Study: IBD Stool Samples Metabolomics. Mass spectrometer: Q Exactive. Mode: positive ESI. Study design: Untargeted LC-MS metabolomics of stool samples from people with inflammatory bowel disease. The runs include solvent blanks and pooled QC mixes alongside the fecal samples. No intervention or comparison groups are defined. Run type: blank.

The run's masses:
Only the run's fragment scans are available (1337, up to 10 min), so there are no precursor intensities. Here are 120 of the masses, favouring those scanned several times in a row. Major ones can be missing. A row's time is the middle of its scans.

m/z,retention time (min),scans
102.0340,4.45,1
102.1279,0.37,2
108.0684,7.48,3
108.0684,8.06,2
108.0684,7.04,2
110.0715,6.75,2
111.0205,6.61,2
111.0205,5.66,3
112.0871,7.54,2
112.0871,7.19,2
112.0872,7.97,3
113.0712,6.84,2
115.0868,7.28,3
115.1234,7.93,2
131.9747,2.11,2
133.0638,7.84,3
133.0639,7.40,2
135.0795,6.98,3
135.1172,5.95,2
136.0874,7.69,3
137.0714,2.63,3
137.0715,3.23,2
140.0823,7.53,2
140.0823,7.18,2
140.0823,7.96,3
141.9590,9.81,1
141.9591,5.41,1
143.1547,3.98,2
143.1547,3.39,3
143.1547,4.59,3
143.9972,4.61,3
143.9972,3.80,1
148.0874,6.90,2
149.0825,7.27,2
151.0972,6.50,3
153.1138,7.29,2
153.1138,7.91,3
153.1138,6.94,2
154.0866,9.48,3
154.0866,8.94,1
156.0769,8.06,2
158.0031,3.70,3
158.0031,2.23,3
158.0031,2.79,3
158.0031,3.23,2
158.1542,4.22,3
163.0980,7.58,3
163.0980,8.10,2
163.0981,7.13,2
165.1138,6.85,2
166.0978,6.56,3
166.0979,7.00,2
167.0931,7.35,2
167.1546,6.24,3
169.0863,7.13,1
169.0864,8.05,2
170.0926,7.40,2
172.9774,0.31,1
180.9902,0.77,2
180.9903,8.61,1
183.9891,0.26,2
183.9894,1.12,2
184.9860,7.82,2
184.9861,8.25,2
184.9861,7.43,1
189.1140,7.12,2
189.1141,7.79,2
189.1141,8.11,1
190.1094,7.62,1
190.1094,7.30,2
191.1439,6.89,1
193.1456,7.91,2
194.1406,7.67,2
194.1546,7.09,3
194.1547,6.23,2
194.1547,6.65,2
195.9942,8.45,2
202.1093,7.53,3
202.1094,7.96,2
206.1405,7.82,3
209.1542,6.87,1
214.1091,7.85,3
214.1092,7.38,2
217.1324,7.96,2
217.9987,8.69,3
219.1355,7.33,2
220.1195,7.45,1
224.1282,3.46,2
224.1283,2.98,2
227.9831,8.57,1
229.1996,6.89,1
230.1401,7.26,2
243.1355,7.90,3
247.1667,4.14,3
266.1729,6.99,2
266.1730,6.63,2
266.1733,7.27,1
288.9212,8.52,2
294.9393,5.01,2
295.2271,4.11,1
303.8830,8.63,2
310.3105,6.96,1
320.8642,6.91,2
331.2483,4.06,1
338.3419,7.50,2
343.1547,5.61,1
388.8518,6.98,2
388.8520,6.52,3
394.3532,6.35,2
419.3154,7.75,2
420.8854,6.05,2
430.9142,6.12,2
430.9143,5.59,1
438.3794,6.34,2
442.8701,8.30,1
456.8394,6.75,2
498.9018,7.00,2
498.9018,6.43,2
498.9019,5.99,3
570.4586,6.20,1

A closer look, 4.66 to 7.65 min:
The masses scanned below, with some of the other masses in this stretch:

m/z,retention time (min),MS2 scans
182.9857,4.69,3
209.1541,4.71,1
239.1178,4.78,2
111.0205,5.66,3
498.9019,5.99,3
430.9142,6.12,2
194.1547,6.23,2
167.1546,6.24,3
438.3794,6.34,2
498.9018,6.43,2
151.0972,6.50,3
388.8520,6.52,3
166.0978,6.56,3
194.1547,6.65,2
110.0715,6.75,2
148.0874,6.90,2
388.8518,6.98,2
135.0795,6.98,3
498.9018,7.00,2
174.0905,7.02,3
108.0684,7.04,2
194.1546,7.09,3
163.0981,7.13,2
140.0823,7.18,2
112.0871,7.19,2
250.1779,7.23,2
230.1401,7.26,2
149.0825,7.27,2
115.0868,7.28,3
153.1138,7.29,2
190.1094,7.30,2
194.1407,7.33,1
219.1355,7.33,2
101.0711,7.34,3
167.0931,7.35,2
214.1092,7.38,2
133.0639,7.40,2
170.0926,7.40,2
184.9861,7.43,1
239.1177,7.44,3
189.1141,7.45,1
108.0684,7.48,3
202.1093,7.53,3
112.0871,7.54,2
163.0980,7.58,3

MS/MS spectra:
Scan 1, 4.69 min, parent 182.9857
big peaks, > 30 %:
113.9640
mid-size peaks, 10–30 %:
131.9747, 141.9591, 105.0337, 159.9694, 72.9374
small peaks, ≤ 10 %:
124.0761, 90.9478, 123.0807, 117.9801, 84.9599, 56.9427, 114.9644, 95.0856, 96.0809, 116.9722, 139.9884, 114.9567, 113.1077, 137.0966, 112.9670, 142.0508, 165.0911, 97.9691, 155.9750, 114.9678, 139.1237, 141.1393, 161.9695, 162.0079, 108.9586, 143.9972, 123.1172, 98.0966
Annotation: Reads as inorganic or metal-containing ion. Estimated probability 0.80.

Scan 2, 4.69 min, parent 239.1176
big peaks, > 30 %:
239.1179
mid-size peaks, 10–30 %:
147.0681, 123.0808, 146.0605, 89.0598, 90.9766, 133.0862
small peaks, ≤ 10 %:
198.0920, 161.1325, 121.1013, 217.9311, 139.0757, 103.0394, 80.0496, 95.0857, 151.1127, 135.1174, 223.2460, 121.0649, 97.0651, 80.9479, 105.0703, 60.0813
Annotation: Tentative composition C15H15N2O+. Estimated probability 0.58.
Peak assignments: 80.0496 C5H6N+; 95.0857 C7H11+; 97.0651 C6H9O+; 105.0703 C8H9+; 121.0649 C8H9O+; 123.0808 C8H11O+; 146.0605 C9H8NO+ loss of C6H7N; 147.0681 C9H9NO+•; 198.0920 C13H12NO+ loss of C2H3N; 239.1179 C15H15N2O+ precursor

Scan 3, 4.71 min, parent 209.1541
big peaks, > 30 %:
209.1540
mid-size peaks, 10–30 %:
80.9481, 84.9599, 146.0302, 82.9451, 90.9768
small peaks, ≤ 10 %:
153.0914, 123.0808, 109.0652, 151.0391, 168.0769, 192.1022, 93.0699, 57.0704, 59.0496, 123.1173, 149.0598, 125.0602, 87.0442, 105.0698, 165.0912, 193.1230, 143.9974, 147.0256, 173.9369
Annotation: Tentative composition C13H21O2+. A better scan would help confirm this.

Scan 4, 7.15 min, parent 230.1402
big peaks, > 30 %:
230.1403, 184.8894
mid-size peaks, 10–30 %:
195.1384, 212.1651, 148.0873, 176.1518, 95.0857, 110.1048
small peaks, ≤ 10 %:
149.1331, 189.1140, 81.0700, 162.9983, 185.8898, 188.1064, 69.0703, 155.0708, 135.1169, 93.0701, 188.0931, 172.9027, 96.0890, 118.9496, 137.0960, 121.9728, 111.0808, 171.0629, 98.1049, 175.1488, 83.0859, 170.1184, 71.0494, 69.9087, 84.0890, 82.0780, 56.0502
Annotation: Tentative composition C12H16N5+. Another ion of the same compound would help confirm this.

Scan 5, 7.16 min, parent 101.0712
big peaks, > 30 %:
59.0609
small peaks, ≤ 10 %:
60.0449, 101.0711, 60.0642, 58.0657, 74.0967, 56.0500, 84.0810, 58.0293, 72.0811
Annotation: Likely formula C4H8N2O ([M+H]+, ion C4H9N2O+). Estimated probability 0.80.
Peak assignments: 59.0609 C2H7N2+ loss of C2H2O; 60.0449 C2H6NO+ loss of C2H3N; 101.0711 C4H9N2O+ precursor

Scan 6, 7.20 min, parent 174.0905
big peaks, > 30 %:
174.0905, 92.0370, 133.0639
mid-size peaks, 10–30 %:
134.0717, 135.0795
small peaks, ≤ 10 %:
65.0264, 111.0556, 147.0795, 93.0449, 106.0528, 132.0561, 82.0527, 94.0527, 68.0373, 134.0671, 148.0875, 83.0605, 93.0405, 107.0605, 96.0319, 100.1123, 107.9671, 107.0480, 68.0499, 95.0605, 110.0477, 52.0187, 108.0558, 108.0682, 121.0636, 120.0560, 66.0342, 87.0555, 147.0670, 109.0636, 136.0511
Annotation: Mass differences fit HCN to 147.0795. Low-mass fragments fit 134.0717 C7H8N3+, 132.0561 C7H6N3+, 107.0605 C6H7N2+. No confident formula. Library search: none.

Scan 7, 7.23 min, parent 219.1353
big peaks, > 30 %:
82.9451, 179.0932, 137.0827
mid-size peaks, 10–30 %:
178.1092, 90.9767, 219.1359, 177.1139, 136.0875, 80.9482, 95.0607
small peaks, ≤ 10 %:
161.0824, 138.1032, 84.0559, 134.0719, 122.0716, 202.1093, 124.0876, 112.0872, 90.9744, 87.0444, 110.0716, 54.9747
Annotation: Ion formula C10H15N6+; adduct and structure open. Another ion of the same compound would help confirm this. Some main peaks are unassigned, so the spectrum may be mixed.

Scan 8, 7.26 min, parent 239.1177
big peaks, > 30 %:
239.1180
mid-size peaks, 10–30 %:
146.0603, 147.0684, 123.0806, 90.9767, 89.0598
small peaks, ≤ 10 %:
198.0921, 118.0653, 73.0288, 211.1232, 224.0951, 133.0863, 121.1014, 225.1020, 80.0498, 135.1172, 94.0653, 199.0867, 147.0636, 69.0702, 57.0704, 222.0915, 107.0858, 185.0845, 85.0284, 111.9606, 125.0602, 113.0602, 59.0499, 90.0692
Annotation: Tentative composition C15H15N2O+. A better scan would help confirm this. Estimated probability 0.90.
Peak assignments: 57.0704 C4H9+; 59.0499 C3H7O+; 69.0702 C5H9+; 80.0498 C5H6N+; 94.0653 C6H8N+; 107.0858 C8H11+; 118.0653 C8H8N+; 123.0806 C8H11O+; 146.0603 C9H8NO+ loss of C6H7N; 147.0684 C9H9NO+•; 198.0921 C13H12NO+ loss of C2H3N; 199.0867 C12H11N2O+ loss of C3H4; 211.1232 C14H15N2+ loss of CO; 222.0915 C15H12NO+ loss of NH3; 224.0951 C14H12N2O+•; 225.1020 C14H13N2O+ loss of CH2; 239.1180 C15H15N2O+ precursor

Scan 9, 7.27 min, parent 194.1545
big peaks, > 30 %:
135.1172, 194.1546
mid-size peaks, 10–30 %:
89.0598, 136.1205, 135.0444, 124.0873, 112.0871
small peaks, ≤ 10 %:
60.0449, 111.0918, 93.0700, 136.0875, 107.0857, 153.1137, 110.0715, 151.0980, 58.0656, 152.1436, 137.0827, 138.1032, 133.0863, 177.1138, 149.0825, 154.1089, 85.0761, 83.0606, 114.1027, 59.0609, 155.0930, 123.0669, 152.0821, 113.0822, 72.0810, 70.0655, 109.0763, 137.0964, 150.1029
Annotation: Tentative composition C12H20NO+. Another ion of the same compound would help confirm this. Estimated probability 0.74.
Peak assignments: 58.0656 C3H8N+; 60.0449 C2H6NO+; 93.0700 C7H9+; 107.0857 C8H11+ loss of C4H9NO; 135.1172 C10H15+ loss of C2H5NO; 152.1436 C10H18N+ loss of C2H2O; 194.1546 C12H20NO+ precursor

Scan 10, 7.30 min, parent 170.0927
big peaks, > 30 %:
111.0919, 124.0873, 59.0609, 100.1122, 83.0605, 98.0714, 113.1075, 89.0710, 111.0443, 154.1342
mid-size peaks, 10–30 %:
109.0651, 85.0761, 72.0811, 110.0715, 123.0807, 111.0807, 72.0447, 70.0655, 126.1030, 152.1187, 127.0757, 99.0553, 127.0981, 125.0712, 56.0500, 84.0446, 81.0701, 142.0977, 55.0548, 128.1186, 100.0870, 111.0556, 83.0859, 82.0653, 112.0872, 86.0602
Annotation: Likely formula C7H11N3O2 ([M+H]+, ion C7H12N3O2+). Estimated probability 0.78.
Structure candidates, most likely first: 0.06 1-Methyl-L-histidine, Cn1cnc(CC(N)C(=O)O)c1 as [M+H]+; 0.06 3-methylhistidine, C[n+]1c[nH]cc1CC(N)C(=O)O as [M+H]+; 0.04 2-(1H-imidazol-5-ylmethylamino)propanoic acid, CC(NCc1cnc[nH]1)C(=O)O as [M+H]+; 0.84 not listed
Peak assignments: 55.0548 C4H7+; 56.0500 C3H6N+; 59.0609 C2H7N2+; 70.0655 C4H8N+; 72.0447 C3H6NO+ loss of C4H6N2O; 72.0811 C4H10N+ loss of C3H2N2O2; 81.0701 C6H9+ loss of CH3N3O2; 82.0653 C5H8N+ loss of C2H4N2O2; 83.0605 C4H7N2+ loss of C3H5NO2; 83.0859 C6H11+ loss of CHN3O2; 84.0446 C4H6NO+ loss of C3H6N2O; 85.0761 C4H9N2+ loss of C3H3NO2; 86.0602 C4H8NO+ loss of C3H4N2O; 89.0710 C3H9N2O+ loss of C4H3NO; 98.0714 C4H8N3+ loss of C3H4O2; 99.0553 C4H7N2O+ loss of C3H5NO; 100.0870 C4H10N3+ loss of C3H2O2; 110.0715 C5H8N3+ loss of C2H4O2; 111.0443 C6H7O2+ loss of CH5N3; 111.0556 C5H7N2O+ loss of C2H5NO; 111.0919 C6H11N2+ loss of CHNO2; 112.0872 C5H10N3+ loss of C2H2O2; 124.0873 C6H10N3+ loss of CH2O2; 125.0712 C6H9N2O+ loss of CH3NO; 126.1030 C6H12N3+ loss of CO2; 142.0977 C6H12N3O+ loss of CO

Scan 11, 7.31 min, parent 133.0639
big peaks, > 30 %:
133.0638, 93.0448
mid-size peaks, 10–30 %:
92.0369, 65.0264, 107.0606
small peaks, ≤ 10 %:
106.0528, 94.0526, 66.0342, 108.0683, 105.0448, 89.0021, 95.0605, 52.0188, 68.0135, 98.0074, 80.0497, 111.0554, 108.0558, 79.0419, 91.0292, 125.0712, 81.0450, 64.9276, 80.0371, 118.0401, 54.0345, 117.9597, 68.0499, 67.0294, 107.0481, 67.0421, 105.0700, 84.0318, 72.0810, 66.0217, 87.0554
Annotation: Mass differences fit HCN to 106.0528. Low-mass fragments fit 105.0448 C6H5N2+, 93.0448 C5H5N2+, 91.0292 C5H3N2+, 66.0342 C4H4N+. No confident formula. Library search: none.

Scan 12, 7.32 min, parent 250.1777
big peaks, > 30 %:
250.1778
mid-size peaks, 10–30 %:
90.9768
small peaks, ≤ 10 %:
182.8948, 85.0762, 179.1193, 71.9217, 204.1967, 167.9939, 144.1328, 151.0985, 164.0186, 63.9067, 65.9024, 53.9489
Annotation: Ion formula C13H25NNaO2+; adduct and structure open. A better scan would help confirm this.

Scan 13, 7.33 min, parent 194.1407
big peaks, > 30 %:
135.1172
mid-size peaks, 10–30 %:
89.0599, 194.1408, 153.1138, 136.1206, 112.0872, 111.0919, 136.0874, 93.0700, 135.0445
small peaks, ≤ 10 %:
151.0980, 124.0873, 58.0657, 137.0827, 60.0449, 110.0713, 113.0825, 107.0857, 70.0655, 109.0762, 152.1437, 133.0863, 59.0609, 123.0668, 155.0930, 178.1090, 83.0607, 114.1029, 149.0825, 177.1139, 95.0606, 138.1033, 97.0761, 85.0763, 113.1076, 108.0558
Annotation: Ion formula C9H16N5+; adduct and structure open. Another ion of the same compound would help confirm this. Some main peaks are unassigned, so the spectrum may be mixed.

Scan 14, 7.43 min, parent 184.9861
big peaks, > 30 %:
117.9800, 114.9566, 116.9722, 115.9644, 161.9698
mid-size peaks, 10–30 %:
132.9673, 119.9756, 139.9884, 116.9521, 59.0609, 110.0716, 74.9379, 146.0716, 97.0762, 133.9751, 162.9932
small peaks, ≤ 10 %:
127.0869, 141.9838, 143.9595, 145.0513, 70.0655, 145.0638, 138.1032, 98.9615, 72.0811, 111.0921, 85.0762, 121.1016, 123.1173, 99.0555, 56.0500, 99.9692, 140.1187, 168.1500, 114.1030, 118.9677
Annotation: Reads as inorganic or metal-containing ion. A better scan would help confirm this. Estimated probability 0.78.

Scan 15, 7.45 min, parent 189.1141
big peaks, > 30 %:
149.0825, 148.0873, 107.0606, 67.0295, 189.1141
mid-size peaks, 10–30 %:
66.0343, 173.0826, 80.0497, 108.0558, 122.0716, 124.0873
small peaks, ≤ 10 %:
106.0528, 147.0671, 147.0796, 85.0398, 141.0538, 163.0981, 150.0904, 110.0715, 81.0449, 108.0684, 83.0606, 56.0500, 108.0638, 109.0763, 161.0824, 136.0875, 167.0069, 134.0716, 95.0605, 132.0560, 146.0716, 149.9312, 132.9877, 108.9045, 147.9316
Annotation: Tentative composition C10H13N4+. Estimated probability 0.69.
Peak assignments: 66.0343 C4H4N+; 67.0295 C3H3N2+; 80.0497 C5H6N+; 81.0449 C4H5N2+; 83.0606 C4H7N2+; 107.0606 C6H7N2+ loss of C4H6N2; 108.0558 C5H6N3+ loss of C5H7N; 110.0715 C5H8N3+ loss of C5H5N; 122.0716 C6H8N3+ loss of C4H5N; 124.0873 C6H10N3+ loss of C4H3N; 147.0671 C7H7N4+ loss of C3H6; 148.0873 C8H10N3+ loss of C2H3N; 149.0825 C7H9N4+ loss of C3H4; 163.0981 C8H11N4+ loss of C2H2; 173.0826 C9H9N4+ loss of CH4; 189.1141 C10H13N4+ precursor

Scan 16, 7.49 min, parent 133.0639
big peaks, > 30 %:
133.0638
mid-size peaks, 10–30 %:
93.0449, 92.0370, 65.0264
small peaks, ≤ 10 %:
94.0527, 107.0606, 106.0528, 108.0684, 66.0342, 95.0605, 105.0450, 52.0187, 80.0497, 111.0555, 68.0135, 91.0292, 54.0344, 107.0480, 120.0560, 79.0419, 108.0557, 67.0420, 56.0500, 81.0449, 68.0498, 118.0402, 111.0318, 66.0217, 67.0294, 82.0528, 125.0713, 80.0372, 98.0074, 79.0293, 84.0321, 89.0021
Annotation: Mass differences fit HCN to 106.0528. Low-mass fragments fit 120.0560 C6H6N3+, 105.0450 C6H5N2+, 93.0449 C5H5N2+, 91.0292 C5H3N2+, 66.0342 C4H4N+. No confident formula. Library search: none.

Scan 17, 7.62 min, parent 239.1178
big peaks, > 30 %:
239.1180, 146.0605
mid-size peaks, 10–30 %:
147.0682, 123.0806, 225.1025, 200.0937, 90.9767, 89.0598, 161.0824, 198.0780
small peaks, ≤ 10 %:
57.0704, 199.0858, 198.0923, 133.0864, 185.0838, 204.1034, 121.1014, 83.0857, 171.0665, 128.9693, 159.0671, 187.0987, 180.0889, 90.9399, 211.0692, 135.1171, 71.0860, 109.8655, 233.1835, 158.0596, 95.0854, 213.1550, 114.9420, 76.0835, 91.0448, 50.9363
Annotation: Tentative composition C15H15N2O+. A better scan would help confirm this.

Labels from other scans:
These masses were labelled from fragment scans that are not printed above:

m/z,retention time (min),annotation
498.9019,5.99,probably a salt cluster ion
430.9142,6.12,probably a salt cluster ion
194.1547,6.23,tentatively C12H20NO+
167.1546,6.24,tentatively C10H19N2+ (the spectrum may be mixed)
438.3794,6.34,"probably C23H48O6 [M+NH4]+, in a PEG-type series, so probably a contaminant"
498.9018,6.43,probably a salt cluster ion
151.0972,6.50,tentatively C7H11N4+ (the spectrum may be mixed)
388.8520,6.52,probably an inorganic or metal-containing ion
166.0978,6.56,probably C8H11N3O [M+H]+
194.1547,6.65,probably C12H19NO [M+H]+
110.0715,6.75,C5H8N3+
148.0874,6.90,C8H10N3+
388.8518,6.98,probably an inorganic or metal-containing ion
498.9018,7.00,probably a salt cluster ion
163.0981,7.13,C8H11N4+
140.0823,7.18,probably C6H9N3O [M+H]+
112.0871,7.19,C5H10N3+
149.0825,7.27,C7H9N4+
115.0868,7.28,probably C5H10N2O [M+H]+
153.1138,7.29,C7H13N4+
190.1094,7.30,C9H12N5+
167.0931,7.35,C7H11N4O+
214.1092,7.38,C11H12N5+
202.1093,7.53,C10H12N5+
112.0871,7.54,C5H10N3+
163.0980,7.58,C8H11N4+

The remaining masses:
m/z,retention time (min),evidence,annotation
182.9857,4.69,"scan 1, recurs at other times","probably an inorganic or metal-containing ion (perhaps background, or a peak's tail)"
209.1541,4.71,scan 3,tentatively C13H21O2+
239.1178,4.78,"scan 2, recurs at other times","tentatively C15H15N2O+ (perhaps background, or a peak's tail)"
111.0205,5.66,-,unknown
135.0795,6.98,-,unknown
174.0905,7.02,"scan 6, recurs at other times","unknown (perhaps background, or a peak's tail)"
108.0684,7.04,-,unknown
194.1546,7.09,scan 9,tentatively C12H20NO+
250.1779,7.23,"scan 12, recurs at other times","probably C13H25NNaO2+ (perhaps background, or a peak's tail)"
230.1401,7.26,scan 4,tentatively C12H16N5+
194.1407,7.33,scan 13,probably C9H16N5+ (the spectrum may be mixed)
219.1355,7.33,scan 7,probably C10H15N6+ (the spectrum may be mixed)
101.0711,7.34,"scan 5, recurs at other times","probably C4H8N2O [M+H]+ (perhaps background, or a peak's tail)"
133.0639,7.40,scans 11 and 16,unknown
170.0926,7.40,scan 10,probably C7H11N3O2 [M+H]+
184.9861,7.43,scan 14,probably an inorganic or metal-containing ion
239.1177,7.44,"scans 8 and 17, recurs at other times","tentatively C15H15N2O+ (perhaps background, or a peak's tail)"
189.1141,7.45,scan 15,tentatively C10H13N4+
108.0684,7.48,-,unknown